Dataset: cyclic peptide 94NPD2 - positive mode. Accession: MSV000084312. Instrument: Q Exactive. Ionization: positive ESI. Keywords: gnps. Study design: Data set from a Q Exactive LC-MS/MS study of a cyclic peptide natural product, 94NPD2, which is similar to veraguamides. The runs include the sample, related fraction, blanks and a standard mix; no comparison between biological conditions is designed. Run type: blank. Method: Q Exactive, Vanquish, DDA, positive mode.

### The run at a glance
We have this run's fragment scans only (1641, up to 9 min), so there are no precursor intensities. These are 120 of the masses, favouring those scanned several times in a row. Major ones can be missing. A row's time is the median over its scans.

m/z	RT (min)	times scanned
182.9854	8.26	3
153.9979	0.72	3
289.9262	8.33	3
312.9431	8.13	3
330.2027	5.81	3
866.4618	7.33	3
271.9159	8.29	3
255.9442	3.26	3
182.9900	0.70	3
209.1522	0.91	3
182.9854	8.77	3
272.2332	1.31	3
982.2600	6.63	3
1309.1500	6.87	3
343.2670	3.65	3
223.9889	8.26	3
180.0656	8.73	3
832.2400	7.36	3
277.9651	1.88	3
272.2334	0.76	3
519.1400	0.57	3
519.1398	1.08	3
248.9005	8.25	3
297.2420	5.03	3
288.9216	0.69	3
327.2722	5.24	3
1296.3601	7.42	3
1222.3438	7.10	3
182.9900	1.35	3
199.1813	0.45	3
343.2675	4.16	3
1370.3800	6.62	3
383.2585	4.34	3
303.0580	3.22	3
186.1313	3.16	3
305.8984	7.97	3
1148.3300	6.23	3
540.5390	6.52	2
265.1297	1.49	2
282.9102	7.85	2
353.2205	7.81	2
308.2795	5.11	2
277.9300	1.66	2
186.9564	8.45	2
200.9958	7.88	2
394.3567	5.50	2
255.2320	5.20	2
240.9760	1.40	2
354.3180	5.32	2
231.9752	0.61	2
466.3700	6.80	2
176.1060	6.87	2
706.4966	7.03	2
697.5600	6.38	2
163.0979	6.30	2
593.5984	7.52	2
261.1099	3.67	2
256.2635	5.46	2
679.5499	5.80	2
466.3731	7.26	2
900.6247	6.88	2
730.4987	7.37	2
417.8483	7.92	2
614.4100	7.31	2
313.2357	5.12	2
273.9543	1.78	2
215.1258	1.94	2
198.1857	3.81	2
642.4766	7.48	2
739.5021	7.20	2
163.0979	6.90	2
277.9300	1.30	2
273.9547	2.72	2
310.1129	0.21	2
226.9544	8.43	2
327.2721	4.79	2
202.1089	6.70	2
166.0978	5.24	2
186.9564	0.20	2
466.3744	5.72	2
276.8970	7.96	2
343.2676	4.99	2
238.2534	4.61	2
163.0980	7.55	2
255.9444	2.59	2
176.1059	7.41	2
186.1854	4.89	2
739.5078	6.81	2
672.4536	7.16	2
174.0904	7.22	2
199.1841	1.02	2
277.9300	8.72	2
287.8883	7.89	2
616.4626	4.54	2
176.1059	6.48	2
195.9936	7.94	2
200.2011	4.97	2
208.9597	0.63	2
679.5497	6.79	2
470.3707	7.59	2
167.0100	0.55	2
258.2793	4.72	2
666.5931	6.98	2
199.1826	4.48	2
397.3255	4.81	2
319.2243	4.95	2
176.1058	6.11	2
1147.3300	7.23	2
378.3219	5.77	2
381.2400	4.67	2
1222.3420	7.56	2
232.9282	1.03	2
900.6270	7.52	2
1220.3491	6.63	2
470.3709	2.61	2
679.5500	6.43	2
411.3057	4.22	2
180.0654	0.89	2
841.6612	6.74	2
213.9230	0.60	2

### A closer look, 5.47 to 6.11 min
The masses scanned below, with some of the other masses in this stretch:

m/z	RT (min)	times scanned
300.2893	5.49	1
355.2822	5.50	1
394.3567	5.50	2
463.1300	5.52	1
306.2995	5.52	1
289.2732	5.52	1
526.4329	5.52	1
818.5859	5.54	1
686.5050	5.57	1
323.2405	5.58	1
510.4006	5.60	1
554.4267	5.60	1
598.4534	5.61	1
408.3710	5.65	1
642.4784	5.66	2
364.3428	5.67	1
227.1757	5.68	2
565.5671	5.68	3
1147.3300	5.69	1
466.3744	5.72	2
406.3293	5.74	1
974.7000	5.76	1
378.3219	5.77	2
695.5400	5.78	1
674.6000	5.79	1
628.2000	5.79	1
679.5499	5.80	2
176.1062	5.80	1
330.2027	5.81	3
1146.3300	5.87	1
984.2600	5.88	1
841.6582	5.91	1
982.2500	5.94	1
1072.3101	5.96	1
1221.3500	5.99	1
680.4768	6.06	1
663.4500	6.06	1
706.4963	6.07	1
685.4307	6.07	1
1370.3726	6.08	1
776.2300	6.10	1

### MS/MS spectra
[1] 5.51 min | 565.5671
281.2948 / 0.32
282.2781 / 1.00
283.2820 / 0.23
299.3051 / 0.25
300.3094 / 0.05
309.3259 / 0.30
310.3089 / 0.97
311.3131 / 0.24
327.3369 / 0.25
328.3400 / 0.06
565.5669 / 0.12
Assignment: [M+H]+ of C36H72N2O2; probably N-[2-(hexadecanoylamino)ethyl]octadecanamide, CCCCCCCCCCCCCCCCCC(=O)NCCNC(=O)CCCCCCCCCCCCCCC or a near isomer. Likely class: Fatty Acyls.
Assigned peaks: m/z 281.2948 C18H37N2+ | m/z 282.2781 C18H36NO+ | m/z 299.3051 C18H39N2O+ | m/z 309.3259 C20H41N2+ | m/z 310.3089 C20H40NO+ | m/z 327.3369 C20H43N2O+ | m/z 565.5669 precursor

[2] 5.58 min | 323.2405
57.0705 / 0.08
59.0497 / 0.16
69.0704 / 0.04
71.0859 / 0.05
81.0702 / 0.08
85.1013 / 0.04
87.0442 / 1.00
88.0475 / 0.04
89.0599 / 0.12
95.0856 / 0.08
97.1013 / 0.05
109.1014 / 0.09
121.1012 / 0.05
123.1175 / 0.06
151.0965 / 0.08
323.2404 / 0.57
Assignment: Best ion formula, uncertain: C16H35O6+. This spectrum alone may not be enough to confirm it.
Assigned peaks: m/z 57.0705 C4H9+ | m/z 59.0497 C3H7O+ | m/z 69.0704 C5H9+ | m/z 71.0859 C5H11+ | m/z 81.0702 C6H9+ | m/z 85.1013 C6H13+ | m/z 87.0442 C4H7O2+ | m/z 89.0599 C4H9O2+ | m/z 95.0856 C7H11+ | m/z 97.1013 C7H13+ | m/z 109.1014 C8H13+ | m/z 121.1012 C9H13+ | m/z 123.1175 C9H15+ | m/z 151.0965 C6H15O4+ | m/z 323.2404 precursor

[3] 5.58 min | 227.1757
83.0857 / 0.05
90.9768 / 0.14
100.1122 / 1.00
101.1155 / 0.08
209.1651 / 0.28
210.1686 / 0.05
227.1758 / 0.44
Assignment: C12H23N2O2+; most likely C12H22N2O2 as [M+H]+. No structure assigned.
Possible structures for C12H22N2O2 [M+H]+ (probability): 1,8-diazacyclotetradecane-2,7-dione, O=C1CCCCC(=O)NCCCCCCN1 0.57 | other 0.43
Assigned peaks: m/z 83.0857 C6H11+ | m/z 100.1122 C6H14N+ | m/z 209.1651 C12H21N2O+ | m/z 227.1758 precursor

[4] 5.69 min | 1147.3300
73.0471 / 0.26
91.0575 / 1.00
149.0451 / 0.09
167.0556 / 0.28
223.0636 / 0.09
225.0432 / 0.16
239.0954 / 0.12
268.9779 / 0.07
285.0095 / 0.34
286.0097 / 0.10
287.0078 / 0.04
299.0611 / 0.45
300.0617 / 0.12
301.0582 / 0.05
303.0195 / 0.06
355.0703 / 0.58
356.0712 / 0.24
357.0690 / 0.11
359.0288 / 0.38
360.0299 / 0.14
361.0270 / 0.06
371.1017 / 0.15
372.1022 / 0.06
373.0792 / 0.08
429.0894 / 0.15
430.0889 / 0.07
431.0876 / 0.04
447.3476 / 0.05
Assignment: Likely siloxane background ion.

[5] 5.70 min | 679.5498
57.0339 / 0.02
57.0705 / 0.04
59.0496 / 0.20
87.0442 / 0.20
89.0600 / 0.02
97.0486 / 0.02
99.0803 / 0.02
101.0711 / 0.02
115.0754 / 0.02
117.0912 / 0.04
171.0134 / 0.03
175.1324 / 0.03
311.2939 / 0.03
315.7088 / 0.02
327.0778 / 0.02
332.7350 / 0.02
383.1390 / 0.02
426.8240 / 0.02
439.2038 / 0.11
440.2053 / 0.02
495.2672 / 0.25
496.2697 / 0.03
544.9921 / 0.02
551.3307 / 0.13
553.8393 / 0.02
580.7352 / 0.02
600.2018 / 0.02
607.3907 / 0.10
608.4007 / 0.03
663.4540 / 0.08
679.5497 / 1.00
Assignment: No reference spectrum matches. No formula scored well. Small ions: 101.0711 C4H9N2O+, 89.0600 C4H9O2+, 87.0442 C4H7O2+, 59.0496 C3H7O+, 57.0705 C4H9+, 57.0339 C3H5O+.

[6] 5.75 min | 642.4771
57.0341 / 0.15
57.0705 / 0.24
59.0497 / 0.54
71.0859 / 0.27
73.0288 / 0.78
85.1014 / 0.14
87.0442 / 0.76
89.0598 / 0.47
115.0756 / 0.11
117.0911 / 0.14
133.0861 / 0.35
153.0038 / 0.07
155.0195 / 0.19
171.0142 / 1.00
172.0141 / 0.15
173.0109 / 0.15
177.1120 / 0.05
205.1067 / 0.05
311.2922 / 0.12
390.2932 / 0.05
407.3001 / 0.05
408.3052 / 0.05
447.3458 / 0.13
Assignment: C32H68NO11+; most likely C32H64O11 as [M+NH4]+. No structure assigned. A better scan would help confirm this.
Possible structures for C32H64O11 [M+NH4]+ (probability): CCCCCCCCCCCCCOCCOCCOCCOCCOCCOCCOCCOCCOCCOC=O (in silico) 0.12 | CCCCCCCCCCCCCOCCOCCOCCOCCOCCOCCOCCOCCOCCC(=O)O 0.04 | other 0.84
Assigned peaks: m/z 57.0341 C3H5O+ | m/z 57.0705 C4H9+ | m/z 59.0497 C3H7O+ | m/z 71.0859 C5H11+ | m/z 73.0288 C3H5O2+ | m/z 85.1014 C6H13+ | m/z 87.0442 C4H7O2+ | m/z 89.0598 C4H9O2+ | m/z 115.0756 C6H11O2+ | m/z 117.0911 C6H13O2+ | m/z 133.0861 C6H13O3+ | m/z 177.1120 C8H17O4+ | m/z 205.1067 C9H17O5+ | m/z 311.2922 C20H39O2+ | m/z 407.3001 C21H43O7+

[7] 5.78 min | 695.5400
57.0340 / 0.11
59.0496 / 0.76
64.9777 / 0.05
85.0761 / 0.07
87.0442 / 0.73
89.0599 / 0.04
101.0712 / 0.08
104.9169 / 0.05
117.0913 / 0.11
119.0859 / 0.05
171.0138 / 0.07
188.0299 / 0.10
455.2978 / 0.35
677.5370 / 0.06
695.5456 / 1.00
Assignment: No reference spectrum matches. No formula scored well. Small ions: 101.0712 C4H9N2O+, 89.0599 C4H9O2+, 87.0442 C4H7O2+, 85.0761 C4H9N2+, 59.0496 C3H7O+, 57.0340 C3H5O+.

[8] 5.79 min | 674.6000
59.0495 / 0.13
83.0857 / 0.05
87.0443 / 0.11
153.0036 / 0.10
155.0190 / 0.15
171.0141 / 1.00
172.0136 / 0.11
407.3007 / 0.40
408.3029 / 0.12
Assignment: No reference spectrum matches. No formula scored well. Small ions: 87.0443 C4H7O2+, 83.0857 C6H11+, 59.0495 C3H7O+.

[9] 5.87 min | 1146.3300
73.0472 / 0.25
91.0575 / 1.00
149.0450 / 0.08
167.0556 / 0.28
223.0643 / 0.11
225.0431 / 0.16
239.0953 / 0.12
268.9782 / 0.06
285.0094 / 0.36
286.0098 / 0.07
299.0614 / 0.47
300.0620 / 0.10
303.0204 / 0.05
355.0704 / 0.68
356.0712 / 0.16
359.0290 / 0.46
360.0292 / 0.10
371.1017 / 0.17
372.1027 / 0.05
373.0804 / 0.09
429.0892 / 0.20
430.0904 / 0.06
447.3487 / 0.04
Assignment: Likely siloxane background ion.

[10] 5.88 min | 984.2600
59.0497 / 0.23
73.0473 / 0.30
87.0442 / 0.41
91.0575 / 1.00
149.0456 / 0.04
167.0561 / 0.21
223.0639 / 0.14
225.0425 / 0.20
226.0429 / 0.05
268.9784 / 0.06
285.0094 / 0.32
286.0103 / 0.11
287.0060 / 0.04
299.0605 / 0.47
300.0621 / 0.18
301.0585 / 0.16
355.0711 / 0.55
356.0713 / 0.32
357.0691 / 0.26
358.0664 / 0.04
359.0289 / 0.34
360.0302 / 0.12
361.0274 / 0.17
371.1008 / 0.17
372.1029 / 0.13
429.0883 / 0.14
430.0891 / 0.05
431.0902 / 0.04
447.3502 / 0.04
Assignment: Likely siloxane background ion.

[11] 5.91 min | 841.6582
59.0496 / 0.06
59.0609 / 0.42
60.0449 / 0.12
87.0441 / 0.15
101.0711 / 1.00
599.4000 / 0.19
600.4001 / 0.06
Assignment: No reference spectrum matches. No formula scored well. Small ions: 101.0711 C4H9N2O+, 87.0441 C4H7O2+, 60.0449 C2H6NO+, 59.0609 C2H7N2+, 59.0496 C3H7O+.

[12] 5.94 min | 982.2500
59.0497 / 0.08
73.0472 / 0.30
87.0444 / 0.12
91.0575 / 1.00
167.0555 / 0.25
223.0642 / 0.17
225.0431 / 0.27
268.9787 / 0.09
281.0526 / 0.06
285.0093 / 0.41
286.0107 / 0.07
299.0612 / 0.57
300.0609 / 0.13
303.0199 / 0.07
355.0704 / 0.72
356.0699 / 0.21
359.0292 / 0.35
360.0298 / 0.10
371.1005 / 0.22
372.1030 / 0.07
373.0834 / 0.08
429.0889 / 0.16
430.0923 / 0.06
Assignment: Likely siloxane background ion.

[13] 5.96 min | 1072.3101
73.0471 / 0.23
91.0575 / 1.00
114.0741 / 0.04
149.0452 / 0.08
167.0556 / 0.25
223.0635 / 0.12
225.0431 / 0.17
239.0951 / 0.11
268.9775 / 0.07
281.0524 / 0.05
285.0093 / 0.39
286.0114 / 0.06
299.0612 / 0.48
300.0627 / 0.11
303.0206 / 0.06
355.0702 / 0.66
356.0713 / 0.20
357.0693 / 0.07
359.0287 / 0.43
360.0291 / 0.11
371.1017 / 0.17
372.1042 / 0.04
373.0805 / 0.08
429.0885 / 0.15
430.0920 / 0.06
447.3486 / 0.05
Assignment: Likely siloxane background ion.

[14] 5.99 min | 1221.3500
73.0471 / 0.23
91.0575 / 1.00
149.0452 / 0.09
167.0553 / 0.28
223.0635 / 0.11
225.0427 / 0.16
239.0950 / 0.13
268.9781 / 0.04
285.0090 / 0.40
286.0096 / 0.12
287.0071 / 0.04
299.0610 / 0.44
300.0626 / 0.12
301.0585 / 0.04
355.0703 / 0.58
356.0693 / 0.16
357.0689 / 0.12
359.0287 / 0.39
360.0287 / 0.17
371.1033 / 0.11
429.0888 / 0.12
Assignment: Likely siloxane background ion.

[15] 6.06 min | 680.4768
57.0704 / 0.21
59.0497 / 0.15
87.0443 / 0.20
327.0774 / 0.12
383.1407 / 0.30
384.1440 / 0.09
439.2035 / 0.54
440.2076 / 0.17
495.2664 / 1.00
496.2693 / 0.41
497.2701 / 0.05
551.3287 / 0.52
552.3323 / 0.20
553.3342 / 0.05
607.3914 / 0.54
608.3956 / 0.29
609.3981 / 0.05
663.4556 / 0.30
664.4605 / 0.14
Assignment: Tris(2,4-di-tert-butylphenyl)phosphate, CC(C)(C)c1ccc(OP(=O)(Oc2ccc(C(C)(C)C)cc2C(C)(C)C)Oc2ccc(C(C)(C)C)cc2C(C)(C)C)c(C(C)(C)C)c1 or a close isomer (C42H63O4P, [M+NH4]+). Likely class: Organic phosphoric acids and derivatives.
Possible structures for C42H63O4P [M+NH4]+ (probability): Tris(2,4-di-tert-butylphenyl)phosphate, CC(C)(C)c1ccc(OP(=O)(Oc2ccc(C(C)(C)C)cc2C(C)(C)C)Oc2ccc(C(C)(C)C)cc2C(C)(C)C)c(C(C)(C)C)c1 0.43 | other 0.57
Assigned peaks: m/z 57.0704 C4H9+ | m/z 59.0497 C3H7O+ | m/z 383.1407 C22H24O4P+ | m/z 439.2035 C26H32O4P+ | m/z 495.2664 C30H40O4P+ | m/z 551.3287 C34H48O4P+ | m/z 607.3914 C38H56O4P+ | m/z 663.4556 C42H64O4P+

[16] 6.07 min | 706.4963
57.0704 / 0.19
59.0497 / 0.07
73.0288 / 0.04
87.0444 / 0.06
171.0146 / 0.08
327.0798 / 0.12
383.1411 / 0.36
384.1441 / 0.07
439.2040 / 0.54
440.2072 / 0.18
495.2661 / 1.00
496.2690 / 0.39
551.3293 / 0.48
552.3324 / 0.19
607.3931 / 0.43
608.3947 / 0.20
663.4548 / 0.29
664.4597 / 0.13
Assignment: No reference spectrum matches. No formula scored well. Small ions: 87.0444 C4H7O2+, 59.0497 C3H7O+, 57.0704 C4H9+.

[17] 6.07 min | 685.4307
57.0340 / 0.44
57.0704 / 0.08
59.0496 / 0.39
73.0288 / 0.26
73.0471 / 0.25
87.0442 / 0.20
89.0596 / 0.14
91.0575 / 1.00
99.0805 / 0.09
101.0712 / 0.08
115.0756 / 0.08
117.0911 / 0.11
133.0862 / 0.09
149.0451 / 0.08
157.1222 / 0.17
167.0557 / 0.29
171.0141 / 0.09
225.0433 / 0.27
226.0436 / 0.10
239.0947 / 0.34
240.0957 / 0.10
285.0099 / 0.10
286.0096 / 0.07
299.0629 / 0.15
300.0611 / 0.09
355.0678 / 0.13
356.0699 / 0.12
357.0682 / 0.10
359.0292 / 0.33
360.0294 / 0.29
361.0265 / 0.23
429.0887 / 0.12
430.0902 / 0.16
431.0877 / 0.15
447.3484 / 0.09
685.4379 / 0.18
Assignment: Elutes with scan 15, and the two masses fit one molecule, C42H63O4P, as [M+NH4]+ there and [M+Na]+ here. So this ion is probably C42H63NaO4P+.

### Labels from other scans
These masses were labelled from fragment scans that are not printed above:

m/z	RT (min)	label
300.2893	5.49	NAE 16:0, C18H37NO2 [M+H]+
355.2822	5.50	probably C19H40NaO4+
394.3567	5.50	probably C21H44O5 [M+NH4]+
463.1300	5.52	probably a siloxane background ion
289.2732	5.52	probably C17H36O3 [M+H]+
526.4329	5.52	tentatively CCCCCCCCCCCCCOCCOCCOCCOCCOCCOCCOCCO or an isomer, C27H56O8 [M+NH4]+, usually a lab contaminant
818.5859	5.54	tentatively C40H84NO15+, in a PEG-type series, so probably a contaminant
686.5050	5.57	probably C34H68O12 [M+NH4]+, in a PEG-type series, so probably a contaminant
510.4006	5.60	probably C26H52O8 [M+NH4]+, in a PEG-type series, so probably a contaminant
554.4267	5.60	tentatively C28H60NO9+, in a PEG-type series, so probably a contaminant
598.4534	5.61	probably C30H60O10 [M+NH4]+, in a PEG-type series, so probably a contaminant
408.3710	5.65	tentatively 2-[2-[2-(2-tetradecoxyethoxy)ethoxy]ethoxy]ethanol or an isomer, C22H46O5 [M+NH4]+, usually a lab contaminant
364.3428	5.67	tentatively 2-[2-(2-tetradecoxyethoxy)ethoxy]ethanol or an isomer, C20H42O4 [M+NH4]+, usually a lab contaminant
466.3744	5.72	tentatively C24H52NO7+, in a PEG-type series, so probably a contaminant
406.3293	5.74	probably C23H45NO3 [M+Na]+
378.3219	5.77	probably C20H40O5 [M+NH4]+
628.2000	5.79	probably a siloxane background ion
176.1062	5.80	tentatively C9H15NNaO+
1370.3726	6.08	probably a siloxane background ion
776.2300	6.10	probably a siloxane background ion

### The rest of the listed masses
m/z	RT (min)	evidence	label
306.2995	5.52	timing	probably [M+NH4]+ of the molecule that gives 289.2732 (C17H36O3)
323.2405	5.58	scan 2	tentatively C16H35O6+
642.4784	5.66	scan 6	probably C32H64O11 [M+NH4]+, in a PEG-type series, so probably a contaminant
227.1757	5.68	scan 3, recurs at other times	probably C12H22N2O2 [M+H]+ (perhaps background, or a peak's tail)
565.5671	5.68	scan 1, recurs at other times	likely N-[2-(hexadecanoylamino)ethyl]octadecanamide or an isomer, C36H72N2O2 [M+H]+, usually a lab contaminant (perhaps background, or a peak's tail)
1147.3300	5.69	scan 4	probably a siloxane background ion
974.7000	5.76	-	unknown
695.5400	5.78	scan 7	unknown
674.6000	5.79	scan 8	unknown
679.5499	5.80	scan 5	unknown
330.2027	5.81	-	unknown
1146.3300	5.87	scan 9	probably a siloxane background ion
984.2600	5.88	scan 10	probably a siloxane background ion
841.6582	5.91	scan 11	unknown
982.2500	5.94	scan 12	probably a siloxane background ion
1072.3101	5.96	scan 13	probably a siloxane background ion
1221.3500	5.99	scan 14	probably a siloxane background ion
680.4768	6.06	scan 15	Tris(2,4-di-tert-butylphenyl)phosphate or an isomer, C42H63O4P [M+NH4]+, usually a lab contaminant
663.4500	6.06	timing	probably [M+H]+ of the molecule that gives 680.4768 (Tris(2,4-di-tert-butylphenyl)phosphate or an isomer), usually a lab contaminant
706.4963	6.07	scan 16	unknown
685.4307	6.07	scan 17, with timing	probably [M+Na]+ of the molecule that gives 680.4768 (Tris(2,4-di-tert-butylphenyl)phosphate or an isomer), usually a lab contaminant

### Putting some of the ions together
- At 5.52 min, 2 masses probably come from one molecule, C17H36O3: 289.2732 [M+H]+ and 306.2995 [M+NH4]+.
- At 6.06 min, 3 masses probably come from one molecule, Tris(2,4-di-tert-butylphenyl)phosphate or an isomer (C42H63O4P), usually a lab contaminant: 680.4768 [M+NH4]+, 663.4500 [M+H]+ and 685.4307 [M+Na]+.